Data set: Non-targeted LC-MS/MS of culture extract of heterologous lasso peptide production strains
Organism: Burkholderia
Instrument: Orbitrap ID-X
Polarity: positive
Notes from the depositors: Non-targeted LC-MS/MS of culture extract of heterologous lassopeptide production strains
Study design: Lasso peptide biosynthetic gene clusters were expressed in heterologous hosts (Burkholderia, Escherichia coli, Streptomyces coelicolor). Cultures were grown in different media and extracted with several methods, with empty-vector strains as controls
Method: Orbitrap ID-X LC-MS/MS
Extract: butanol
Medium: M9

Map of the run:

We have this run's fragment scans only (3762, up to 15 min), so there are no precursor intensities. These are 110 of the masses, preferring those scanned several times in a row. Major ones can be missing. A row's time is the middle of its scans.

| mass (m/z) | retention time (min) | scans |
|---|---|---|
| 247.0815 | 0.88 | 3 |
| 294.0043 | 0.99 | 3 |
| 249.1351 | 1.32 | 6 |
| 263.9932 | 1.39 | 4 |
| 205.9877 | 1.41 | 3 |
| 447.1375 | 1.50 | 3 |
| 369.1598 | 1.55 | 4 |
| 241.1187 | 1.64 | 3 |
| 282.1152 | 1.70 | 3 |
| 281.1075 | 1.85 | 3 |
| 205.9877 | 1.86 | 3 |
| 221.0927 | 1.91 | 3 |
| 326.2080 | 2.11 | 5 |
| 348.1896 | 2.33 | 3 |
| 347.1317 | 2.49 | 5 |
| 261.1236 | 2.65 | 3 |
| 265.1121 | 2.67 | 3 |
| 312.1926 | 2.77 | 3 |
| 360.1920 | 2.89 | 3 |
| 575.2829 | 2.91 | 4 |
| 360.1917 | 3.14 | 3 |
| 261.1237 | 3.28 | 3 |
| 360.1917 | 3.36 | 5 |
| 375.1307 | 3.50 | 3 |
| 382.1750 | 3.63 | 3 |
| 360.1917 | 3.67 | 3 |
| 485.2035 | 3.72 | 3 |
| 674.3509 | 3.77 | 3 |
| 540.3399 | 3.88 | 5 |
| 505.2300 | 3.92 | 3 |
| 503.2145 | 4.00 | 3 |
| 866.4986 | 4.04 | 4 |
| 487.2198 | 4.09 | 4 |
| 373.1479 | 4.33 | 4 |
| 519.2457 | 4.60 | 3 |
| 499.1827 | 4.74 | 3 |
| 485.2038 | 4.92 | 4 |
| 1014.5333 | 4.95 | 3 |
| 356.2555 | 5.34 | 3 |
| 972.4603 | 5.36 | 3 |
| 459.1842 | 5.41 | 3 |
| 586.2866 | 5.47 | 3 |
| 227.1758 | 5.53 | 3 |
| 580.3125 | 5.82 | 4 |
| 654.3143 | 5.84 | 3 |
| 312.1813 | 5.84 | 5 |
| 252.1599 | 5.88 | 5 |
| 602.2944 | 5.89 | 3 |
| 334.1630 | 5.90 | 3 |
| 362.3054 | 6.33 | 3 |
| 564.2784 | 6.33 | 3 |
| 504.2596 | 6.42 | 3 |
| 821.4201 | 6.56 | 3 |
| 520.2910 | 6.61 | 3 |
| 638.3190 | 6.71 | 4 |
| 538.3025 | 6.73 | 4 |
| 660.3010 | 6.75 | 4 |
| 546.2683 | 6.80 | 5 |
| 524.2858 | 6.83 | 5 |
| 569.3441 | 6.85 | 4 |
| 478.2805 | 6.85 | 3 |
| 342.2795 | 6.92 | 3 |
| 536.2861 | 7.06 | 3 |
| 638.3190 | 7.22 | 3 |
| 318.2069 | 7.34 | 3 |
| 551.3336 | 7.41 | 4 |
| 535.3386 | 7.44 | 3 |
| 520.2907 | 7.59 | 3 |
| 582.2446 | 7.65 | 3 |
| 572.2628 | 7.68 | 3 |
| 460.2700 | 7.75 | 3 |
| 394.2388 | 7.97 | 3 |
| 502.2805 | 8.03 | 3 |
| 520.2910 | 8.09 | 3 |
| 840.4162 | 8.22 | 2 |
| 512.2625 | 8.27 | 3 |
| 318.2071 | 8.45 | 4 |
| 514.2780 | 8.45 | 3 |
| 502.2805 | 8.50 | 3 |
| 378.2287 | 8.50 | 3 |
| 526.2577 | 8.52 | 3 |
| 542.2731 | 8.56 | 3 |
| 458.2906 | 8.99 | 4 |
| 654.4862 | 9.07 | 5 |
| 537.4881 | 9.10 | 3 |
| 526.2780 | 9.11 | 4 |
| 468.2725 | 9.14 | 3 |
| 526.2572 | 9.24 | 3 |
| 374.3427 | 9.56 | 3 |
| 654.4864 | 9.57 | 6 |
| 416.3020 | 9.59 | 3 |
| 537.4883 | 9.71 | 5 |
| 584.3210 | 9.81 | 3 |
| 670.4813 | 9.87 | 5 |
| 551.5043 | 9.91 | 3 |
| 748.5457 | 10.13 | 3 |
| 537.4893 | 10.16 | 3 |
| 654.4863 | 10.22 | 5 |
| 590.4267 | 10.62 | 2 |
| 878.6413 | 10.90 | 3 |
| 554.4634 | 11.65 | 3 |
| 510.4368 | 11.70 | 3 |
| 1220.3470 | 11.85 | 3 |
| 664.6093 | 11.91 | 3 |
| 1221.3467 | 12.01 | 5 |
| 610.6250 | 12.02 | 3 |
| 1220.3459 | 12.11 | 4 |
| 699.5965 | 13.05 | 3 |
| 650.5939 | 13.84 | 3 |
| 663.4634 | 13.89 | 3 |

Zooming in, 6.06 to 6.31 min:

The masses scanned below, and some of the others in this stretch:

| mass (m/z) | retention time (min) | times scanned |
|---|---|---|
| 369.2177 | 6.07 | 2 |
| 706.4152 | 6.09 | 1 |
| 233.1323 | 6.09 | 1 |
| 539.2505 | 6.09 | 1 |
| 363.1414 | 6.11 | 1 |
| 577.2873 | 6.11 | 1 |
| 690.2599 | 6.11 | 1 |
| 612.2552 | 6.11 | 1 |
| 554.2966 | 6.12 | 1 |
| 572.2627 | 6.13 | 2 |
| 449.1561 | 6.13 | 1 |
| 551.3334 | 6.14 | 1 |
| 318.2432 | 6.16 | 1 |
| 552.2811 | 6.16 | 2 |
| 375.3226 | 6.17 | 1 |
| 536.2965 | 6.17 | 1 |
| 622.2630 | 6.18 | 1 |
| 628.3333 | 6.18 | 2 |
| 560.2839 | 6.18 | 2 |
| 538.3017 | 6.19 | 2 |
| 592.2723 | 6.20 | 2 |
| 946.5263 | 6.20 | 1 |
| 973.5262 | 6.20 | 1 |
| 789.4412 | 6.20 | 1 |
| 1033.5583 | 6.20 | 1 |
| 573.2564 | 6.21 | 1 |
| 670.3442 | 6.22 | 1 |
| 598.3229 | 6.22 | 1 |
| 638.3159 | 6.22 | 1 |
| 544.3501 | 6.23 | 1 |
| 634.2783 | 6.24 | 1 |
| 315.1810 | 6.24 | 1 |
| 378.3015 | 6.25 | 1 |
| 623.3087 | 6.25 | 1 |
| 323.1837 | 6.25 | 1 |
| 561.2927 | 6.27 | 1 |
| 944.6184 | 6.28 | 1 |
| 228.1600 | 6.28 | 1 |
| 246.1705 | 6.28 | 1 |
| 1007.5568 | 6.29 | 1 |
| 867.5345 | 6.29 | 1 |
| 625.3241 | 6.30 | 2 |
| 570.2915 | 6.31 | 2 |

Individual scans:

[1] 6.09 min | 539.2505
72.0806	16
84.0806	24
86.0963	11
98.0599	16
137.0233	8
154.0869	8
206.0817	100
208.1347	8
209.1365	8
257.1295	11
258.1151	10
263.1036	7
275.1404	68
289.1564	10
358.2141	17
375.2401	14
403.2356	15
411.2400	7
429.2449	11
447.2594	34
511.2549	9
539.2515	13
Small ions: 98.0599 C5H8NO+, 86.0963 C5H12N+, 84.0806 C5H10N+, 72.0806 C4H10N+. Often a marker: 84.0806 (lysine or pipecolate immonium); isomers are possible. No confident formula. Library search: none.

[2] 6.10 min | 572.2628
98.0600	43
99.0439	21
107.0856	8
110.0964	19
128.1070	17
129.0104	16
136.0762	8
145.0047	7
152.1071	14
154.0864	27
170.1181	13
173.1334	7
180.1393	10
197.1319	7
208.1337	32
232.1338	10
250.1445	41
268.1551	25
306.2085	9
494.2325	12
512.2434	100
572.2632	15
Ion formula C28H43ClNO9+; adduct and structure open. (p = 0.96).
Peak assignments: 572.2632 C28H43ClNO9+ precursor | 268.1551 C14H22NO4+ | 250.1445 C14H20NO3+ | 232.1338 C14H18NO2+ | 208.1337 C12H18NO2+ | 197.1319 C15H17+ | 180.1393 C11H18NO+ | 173.1334 C13H17+ | 170.1181 C9H16NO2+ | 154.0864 C8H12NO2+ | 152.1071 C9H14NO+ | 145.0047 C6H6ClO2+ | 136.0762 C8H10NO+ | 129.0104 C6H6ClO+ | 128.1070 C7H14NO+ | 110.0964 C7H12N+ | 107.0856 C8H11+ | 99.0439 C5H7O2+ | 98.0600 C5H8NO+

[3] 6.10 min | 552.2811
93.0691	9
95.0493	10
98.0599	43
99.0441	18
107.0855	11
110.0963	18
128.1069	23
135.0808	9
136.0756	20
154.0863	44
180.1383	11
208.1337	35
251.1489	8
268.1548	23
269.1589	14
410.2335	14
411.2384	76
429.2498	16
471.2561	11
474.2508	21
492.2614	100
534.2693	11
Likely formula C28H41NO10 ([M+H]+, ion C28H42NO10+). (p = 0.83).
Peak assignments: 534.2693 C28H40NO9+ | 429.2498 C22H37O8+ | 411.2384 C22H35O7+ | 410.2335 C25H32NO4+ | 269.1589 C11H25O7+ | 268.1548 C14H22NO4+ | 251.1489 C11H23O6+ | 208.1337 C12H18NO2+ | 180.1383 C11H18NO+ | 154.0863 C8H12NO2+ | 136.0756 C8H10NO+ | 135.0808 C9H11O+ | 128.1069 C7H14NO+ | 110.0963 C7H12N+ | 107.0855 C8H11+ | 99.0441 C5H7O2+ | 98.0599 C5H8NO+ | 95.0493 C6H7O+ | 93.0691 C7H9+

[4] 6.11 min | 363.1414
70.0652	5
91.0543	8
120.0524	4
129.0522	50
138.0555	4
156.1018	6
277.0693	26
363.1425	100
Small ions: 156.1018 C8H14NO2+, 138.0555 C7H8NO2+, 91.0543 C7H7+, 70.0652 C4H8N+. Often a marker: 91.0543 (benzyl or tropylium); isomers are possible. No confident formula. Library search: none.

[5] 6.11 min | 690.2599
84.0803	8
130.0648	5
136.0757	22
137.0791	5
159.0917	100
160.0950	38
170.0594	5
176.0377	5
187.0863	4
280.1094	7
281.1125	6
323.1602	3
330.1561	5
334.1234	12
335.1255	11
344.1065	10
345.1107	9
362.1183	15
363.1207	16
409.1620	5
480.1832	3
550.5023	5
Likely formula C35H39N5O8S ([M+H]+, ion C35H40N5O8S+). (p = 0.92). Likely class: Polypeptides.
Structure candidates for C35H39N5O8S [M+H]+, most likely first: CS(=O)CCC(NC=O)C(=O)NC(Cc1c[nH]c2ccccc12)C(=O)NC(Cc1ccc(O)cc1)C(=O)NC(Cc1ccccc1)C(=O)O (in silico) (0.15) | something else (0.85)
Peak assignments: 330.1561 C16H20N5O3+ | 281.1125 C13H17N2O5+ | 187.0863 C11H11N2O+ | 176.0377 C6H10NO3S+ | 159.0917 C10H11N2+ | 136.0757 C8H10NO+ | 130.0648 C9H8N+ | 84.0803 C5H10N+

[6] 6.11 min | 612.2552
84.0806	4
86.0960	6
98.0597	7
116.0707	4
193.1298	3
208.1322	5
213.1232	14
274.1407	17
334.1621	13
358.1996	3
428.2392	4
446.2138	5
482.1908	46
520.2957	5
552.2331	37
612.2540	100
Mass differences fit C2H4O2 to 552.2331. Small ions: 116.0707 C5H10NO2+, 98.0597 C5H8NO+, 86.0960 C5H12N+, 84.0806 C5H10N+. No confident formula. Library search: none.

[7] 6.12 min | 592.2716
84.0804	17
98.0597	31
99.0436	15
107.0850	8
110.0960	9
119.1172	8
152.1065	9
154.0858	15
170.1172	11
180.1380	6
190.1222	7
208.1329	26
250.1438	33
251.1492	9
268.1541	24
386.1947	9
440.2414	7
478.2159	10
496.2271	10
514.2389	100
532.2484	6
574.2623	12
Small ions: 170.1172 C9H16NO2+, 110.0960 C7H12N+, 107.0850 C8H11+, 98.0597 C5H8NO+, 84.0804 C5H10N+. Often a marker: 84.0804 (lysine or pipecolate immonium); isomers are possible. Ranked ion formulas (unconfirmed): C25H42N3O13+, score 0.12. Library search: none.

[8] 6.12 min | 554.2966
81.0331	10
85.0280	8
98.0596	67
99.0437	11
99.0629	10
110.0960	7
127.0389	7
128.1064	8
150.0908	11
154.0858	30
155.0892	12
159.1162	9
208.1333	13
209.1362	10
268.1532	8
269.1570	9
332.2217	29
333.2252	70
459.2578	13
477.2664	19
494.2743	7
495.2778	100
Likely formula C28H43NO10 ([M+H]+, ion C28H44NO10+).

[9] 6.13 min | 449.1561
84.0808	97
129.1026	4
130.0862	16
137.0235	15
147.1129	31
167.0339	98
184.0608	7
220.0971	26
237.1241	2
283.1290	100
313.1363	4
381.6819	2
Likely formula C21H24N2O9 ([M+H]+, ion C21H25N2O9+). (p = 0.99). Likely class: Benzene and substituted derivatives.
Peak assignments: 283.1290 C13H19N2O5+ | 220.0971 C12H14NO3+ | 184.0608 C8H10NO4+ | 167.0339 C8H7O4+ | 147.1129 C6H15N2O2+ | 137.0235 C7H5O3+ | 130.0862 C6H12NO2+ | 129.1026 C6H13N2O+ | 84.0808 C5H10N+

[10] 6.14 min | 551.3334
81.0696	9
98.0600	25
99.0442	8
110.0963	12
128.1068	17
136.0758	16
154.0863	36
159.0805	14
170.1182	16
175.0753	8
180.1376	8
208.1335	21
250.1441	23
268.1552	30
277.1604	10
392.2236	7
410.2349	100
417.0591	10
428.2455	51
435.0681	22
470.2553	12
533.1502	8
Likely formula C29H43NO8 ([M+NH4]+, ion C29H47N2O8+). (p = 0.93).
Structure candidates for C29H43NO8 [M+NH4]+, most likely first: CC(=O)OC(C)C=CC(=O)NC1CC(C)C(CC=C(C)C=CC2OC(CC(=O)O)CC3(CC3)C2O)OC1C (0.10) | CC(=O)CC1CC2(CO2)C(O)C(C=CC(C)=CCC2OC(C)C(NC(=O)C=CC(C)OC(C)=O)CC2C)O1 (0.03) | CC(=O)OC(C)C=CC(=O)NC1CC(C)C(CC=C(C)C=CC2CC3(CC(CC(=O)O)O2)OC3C)OC1C (0.03) | something else (0.84)
Peak assignments: 470.2553 C27H36NO6+ | 268.1552 C14H22NO4+ | 250.1441 C14H20NO3+ | 208.1335 C12H18NO2+ | 180.1376 C11H18NO+ | 175.0753 C11H11O2+ | 170.1182 C9H16NO2+ | 159.0805 C11H11O+ | 154.0863 C8H12NO2+ | 136.0758 C8H10NO+ | 128.1068 C7H14NO+ | 110.0963 C7H12N+ | 99.0442 C5H7O2+ | 98.0600 C5H8NO+ | 81.0696 C6H9+

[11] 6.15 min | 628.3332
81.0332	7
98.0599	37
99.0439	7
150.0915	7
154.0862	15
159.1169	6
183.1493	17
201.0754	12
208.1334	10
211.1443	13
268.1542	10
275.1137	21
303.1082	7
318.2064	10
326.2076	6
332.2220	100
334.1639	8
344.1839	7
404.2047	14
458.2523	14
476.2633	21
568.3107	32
Likely formula C31H49NO12 ([M+H]+, ion C31H50NO12+). (p = 0.83).
Peak assignments: 568.3107 C29H46NO10+ | 476.2633 C26H38NO7+ | 458.2523 C23H38O9+• | 404.2047 C19H32O9+• | 334.1639 C18H24NO5+ | 332.2220 C20H30NO3+ | 318.2064 C19H28NO3+ | 303.1082 C13H19O8+ | 268.1542 C14H22NO4+ | 208.1334 C12H18NO2+ | 201.0754 C9H13O5+ | 159.1169 C12H15+ | 154.0862 C8H12NO2+ | 150.0915 C9H12NO+ | 99.0439 C5H7O2+ | 98.0599 C5H8NO+ | 81.0332 C5H5O+

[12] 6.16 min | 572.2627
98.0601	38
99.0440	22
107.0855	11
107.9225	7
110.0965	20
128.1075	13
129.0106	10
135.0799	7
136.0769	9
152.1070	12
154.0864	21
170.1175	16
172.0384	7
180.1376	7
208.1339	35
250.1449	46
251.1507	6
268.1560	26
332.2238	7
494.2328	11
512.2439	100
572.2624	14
Comes out with scan 10, and the two masses fit one molecule, C29H43NO8, as [M+NH4]+ there and [M+K]+ here. Going by this scan only: Ion formula C28H43ClNO9+; adduct and structure open. (p = 0.96).
Peak assignments: 572.2624 C28H43ClNO9+ precursor | 208.1339 C12H18NO2+ | 180.1376 C11H18NO+ | 172.0384 C10H6NO2+ | 170.1175 C9H16NO2+ | 154.0864 C8H12NO2+ | 152.1070 C9H14NO+ | 135.0799 C9H11O+ | 129.0106 C6H6ClO+ | 128.1075 C7H14NO+ | 110.0965 C7H12N+ | 107.0855 C8H11+ | 99.0440 C5H7O2+ | 98.0601 C5H8NO+

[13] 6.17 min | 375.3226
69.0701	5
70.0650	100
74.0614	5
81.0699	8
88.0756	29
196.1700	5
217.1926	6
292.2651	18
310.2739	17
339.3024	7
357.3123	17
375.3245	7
Likely formula C20H42N2O4 ([M+H]+, ion C20H43N2O4+). (p = 0.96).
Peak assignments: 375.3245 C20H43N2O4+ precursor | 357.3123 C20H41N2O3+ | 310.2739 C19H36NO2+ | 196.1700 C12H22NO+ | 88.0756 C4H10NO+ | 81.0699 C6H9+ | 70.0650 C4H8N+ | 69.0701 C5H9+

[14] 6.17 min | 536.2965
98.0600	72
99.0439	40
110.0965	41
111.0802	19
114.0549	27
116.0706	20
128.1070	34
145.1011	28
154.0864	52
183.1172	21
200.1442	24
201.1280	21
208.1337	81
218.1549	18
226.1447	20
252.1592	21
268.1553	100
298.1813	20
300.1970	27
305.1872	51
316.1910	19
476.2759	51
Mass differences fit C2H4O2 to 476.2759. Small ions: 154.0864 C8H12NO2+, 145.1011 C11H13+, 128.1070 C7H14NO+, 116.0706 C5H10NO2+, 114.0549 C5H8NO2+, 111.0802 C7H11O+, 110.0965 C7H12N+, 99.0439 C5H7O2+, 98.0600 C5H8NO+. No confident formula. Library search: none.

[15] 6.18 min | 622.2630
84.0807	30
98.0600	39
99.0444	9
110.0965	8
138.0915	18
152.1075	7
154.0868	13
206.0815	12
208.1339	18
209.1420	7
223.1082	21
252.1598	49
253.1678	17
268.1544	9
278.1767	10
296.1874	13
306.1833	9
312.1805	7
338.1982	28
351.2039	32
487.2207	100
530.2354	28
Small ions: 154.0868 C8H12NO2+, 152.1075 C9H14NO+, 138.0915 C8H12NO+, 110.0965 C7H12N+, 99.0444 C5H7O2+, 98.0600 C5H8NO+, 84.0807 C5H10N+. Often a marker: 84.0807 (lysine or pipecolate immonium); isomers are possible. No confident formula. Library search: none.

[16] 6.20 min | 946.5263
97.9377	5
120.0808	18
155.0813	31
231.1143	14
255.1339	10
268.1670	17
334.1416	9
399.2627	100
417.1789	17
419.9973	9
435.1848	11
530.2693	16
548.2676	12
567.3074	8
Small ions: 155.0813 C7H11N2O2+, 120.0808 C8H10N+. Often a marker: 120.0808 (phenylalanine immonium); isomers are possible. No confident formula. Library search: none.

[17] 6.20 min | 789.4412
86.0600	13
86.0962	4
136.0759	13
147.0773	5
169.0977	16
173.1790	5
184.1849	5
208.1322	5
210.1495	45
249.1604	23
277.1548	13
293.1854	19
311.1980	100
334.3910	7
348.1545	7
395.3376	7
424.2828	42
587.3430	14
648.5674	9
Small ions: 169.0977 C8H13N2O2+, 136.0759 C8H10NO+, 86.0600 C4H8NO+. No confident formula. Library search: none.

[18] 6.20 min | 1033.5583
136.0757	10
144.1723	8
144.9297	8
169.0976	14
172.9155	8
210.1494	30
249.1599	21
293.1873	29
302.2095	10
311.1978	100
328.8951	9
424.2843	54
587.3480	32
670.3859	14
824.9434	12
Small ions: 169.0976 C8H13N2O2+, 136.0757 C8H10NO+. No confident formula. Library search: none.

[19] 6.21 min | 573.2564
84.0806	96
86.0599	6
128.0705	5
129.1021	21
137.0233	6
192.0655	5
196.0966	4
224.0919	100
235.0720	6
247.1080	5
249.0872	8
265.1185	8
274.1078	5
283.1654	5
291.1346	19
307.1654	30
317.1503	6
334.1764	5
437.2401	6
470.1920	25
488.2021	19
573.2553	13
Likely formula C28H36N4O9 ([M+H]+, ion C28H37N4O9+). (p = 0.93).
Peak assignments: 573.2553 C28H37N4O9+ precursor | 488.2021 C24H30N3O8+ | 470.1920 C24H28N3O7+ | 437.2401 C21H33N4O6+ | 334.1764 C17H24N3O4+ | 317.1503 C17H21N2O4+ | 307.1654 C16H23N2O4+ | 291.1346 C15H19N2O4+ | 283.1654 C14H23N2O4+ | 274.1078 C15H16NO4+ | 265.1185 C13H17N2O4+ | 249.0872 C12H13N2O4+ | 247.1080 C13H15N2O3+ | 235.0720 C11H11N2O4+ | 224.0919 C11H14NO4+ | 196.0966 C10H14NO3+ | 192.0655 C10H10NO3+ | 137.0233 C7H5O3+ | 129.1021 C6H13N2O+ | 128.0705 C6H10NO2+ | 86.0599 C4H8NO+ | 84.0806 C5H10N+

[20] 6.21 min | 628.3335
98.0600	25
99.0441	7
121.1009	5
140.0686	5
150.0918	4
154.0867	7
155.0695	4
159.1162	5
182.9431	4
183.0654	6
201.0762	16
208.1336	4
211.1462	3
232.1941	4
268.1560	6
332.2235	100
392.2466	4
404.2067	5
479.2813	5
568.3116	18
Likely formula C31H49NO12 ([M+H]+, ion C31H50NO12+).

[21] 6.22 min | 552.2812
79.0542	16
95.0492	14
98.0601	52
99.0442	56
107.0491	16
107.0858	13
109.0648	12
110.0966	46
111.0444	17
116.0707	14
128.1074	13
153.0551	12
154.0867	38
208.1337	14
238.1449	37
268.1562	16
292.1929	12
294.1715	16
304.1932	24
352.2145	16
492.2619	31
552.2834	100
Likely formula C28H41NO10 ([M+H]+, ion C28H42NO10+). (p = 0.76).
Peak assignments: 552.2834 C28H42NO10+ precursor | 208.1337 C12H18NO2+ | 154.0867 C8H12NO2+ | 153.0551 C8H9O3+ | 128.1074 C7H14NO+ | 116.0707 C5H10NO2+ | 111.0444 C6H7O2+ | 110.0966 C7H12N+ | 109.0648 C7H9O+ | 107.0858 C8H11+ | 107.0491 C7H7O+ | 99.0442 C5H7O2+ | 98.0601 C5H8NO+ | 95.0492 C6H7O+ | 79.0542 C6H7+

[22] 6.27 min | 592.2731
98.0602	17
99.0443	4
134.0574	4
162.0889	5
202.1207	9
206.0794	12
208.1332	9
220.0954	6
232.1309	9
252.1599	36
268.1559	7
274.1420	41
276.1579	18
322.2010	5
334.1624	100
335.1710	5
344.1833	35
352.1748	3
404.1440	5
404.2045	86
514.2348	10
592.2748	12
Tentative composition C28H43NNaO11+. This ion alone may not settle the call. (p = 0.80).
Peak assignments: 592.2748 C28H43NNaO11+ precursor | 404.2045 C20H31NNaO6+ | 344.1833 C18H27NNaO4+ | 335.1710 C15H27O8+ | 334.1624 C16H25NNaO5+ | 322.2010 C18H28NO4+ | 276.1579 C14H23NNaO3+ | 274.1420 C14H21NNaO3+ | 252.1599 C14H22NO3+ | 232.1309 C12H19NNaO2+ | 220.0954 C10H15NNaO3+ | 208.1332 C12H18NO2+ | 206.0794 C9H13NNaO3+ | 202.1207 C11H17NNaO+ | 162.0889 C8H13NNaO+ | 99.0443 C5H7O2+ | 98.0602 C5H8NO+

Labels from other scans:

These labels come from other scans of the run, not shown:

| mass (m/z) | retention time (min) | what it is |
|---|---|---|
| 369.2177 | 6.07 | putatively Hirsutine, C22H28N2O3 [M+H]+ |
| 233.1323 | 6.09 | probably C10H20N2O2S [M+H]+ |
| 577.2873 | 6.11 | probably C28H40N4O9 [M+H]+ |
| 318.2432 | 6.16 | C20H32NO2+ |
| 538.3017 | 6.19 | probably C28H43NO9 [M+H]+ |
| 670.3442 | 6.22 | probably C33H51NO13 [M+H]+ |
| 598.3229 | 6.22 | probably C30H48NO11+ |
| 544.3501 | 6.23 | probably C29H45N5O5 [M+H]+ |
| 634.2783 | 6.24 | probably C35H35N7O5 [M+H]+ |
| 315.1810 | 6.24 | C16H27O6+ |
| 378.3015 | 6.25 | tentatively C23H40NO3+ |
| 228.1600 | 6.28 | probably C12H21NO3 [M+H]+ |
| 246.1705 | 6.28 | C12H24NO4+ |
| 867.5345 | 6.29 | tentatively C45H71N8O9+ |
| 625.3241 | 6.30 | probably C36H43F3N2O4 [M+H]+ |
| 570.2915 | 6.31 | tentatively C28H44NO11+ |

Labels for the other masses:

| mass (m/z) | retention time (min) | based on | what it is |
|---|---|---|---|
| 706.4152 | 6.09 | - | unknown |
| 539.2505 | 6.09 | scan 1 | unknown |
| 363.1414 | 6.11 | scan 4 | unknown |
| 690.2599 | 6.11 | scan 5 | probably C35H39N5O8S [M+H]+ |
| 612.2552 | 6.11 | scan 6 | unknown |
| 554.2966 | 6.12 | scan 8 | probably C28H43NO10 [M+H]+ |
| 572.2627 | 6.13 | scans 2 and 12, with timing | C28H43ClNO9+, though it may just be [M+K]+ of the molecule that gives 551.3334 (C29H43NO8) |
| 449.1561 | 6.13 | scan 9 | probably C21H24N2O9 [M+H]+ |
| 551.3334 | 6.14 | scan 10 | probably C29H43NO8 [M+NH4]+ |
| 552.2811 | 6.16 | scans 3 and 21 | probably C28H41NO10 [M+H]+ |
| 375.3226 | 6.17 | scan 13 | probably C20H42N2O4 [M+H]+ |
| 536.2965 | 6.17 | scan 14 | unknown |
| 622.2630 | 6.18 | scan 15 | unknown |
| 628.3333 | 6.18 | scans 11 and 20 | probably C31H49NO12 [M+H]+ |
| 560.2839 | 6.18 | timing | probably [M+Na]+ of the molecule that gives 538.3017 (C28H43NO9) |
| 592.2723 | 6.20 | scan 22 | tentatively C28H43NNaO11+ |
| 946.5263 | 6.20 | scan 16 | unknown |
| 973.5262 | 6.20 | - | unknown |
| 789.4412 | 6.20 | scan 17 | unknown |
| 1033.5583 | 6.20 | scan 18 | unknown |
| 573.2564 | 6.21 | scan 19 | probably C28H36N4O9 [M+H]+ |
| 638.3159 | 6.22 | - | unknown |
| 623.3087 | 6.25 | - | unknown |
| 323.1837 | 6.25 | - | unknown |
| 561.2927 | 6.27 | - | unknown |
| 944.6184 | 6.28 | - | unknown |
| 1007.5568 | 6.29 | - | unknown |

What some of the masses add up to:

- At 6.19 min, 2 masses probably come from one molecule, C28H43NO9: 538.3017 [M+H]+ and 560.2839 [M+Na]+.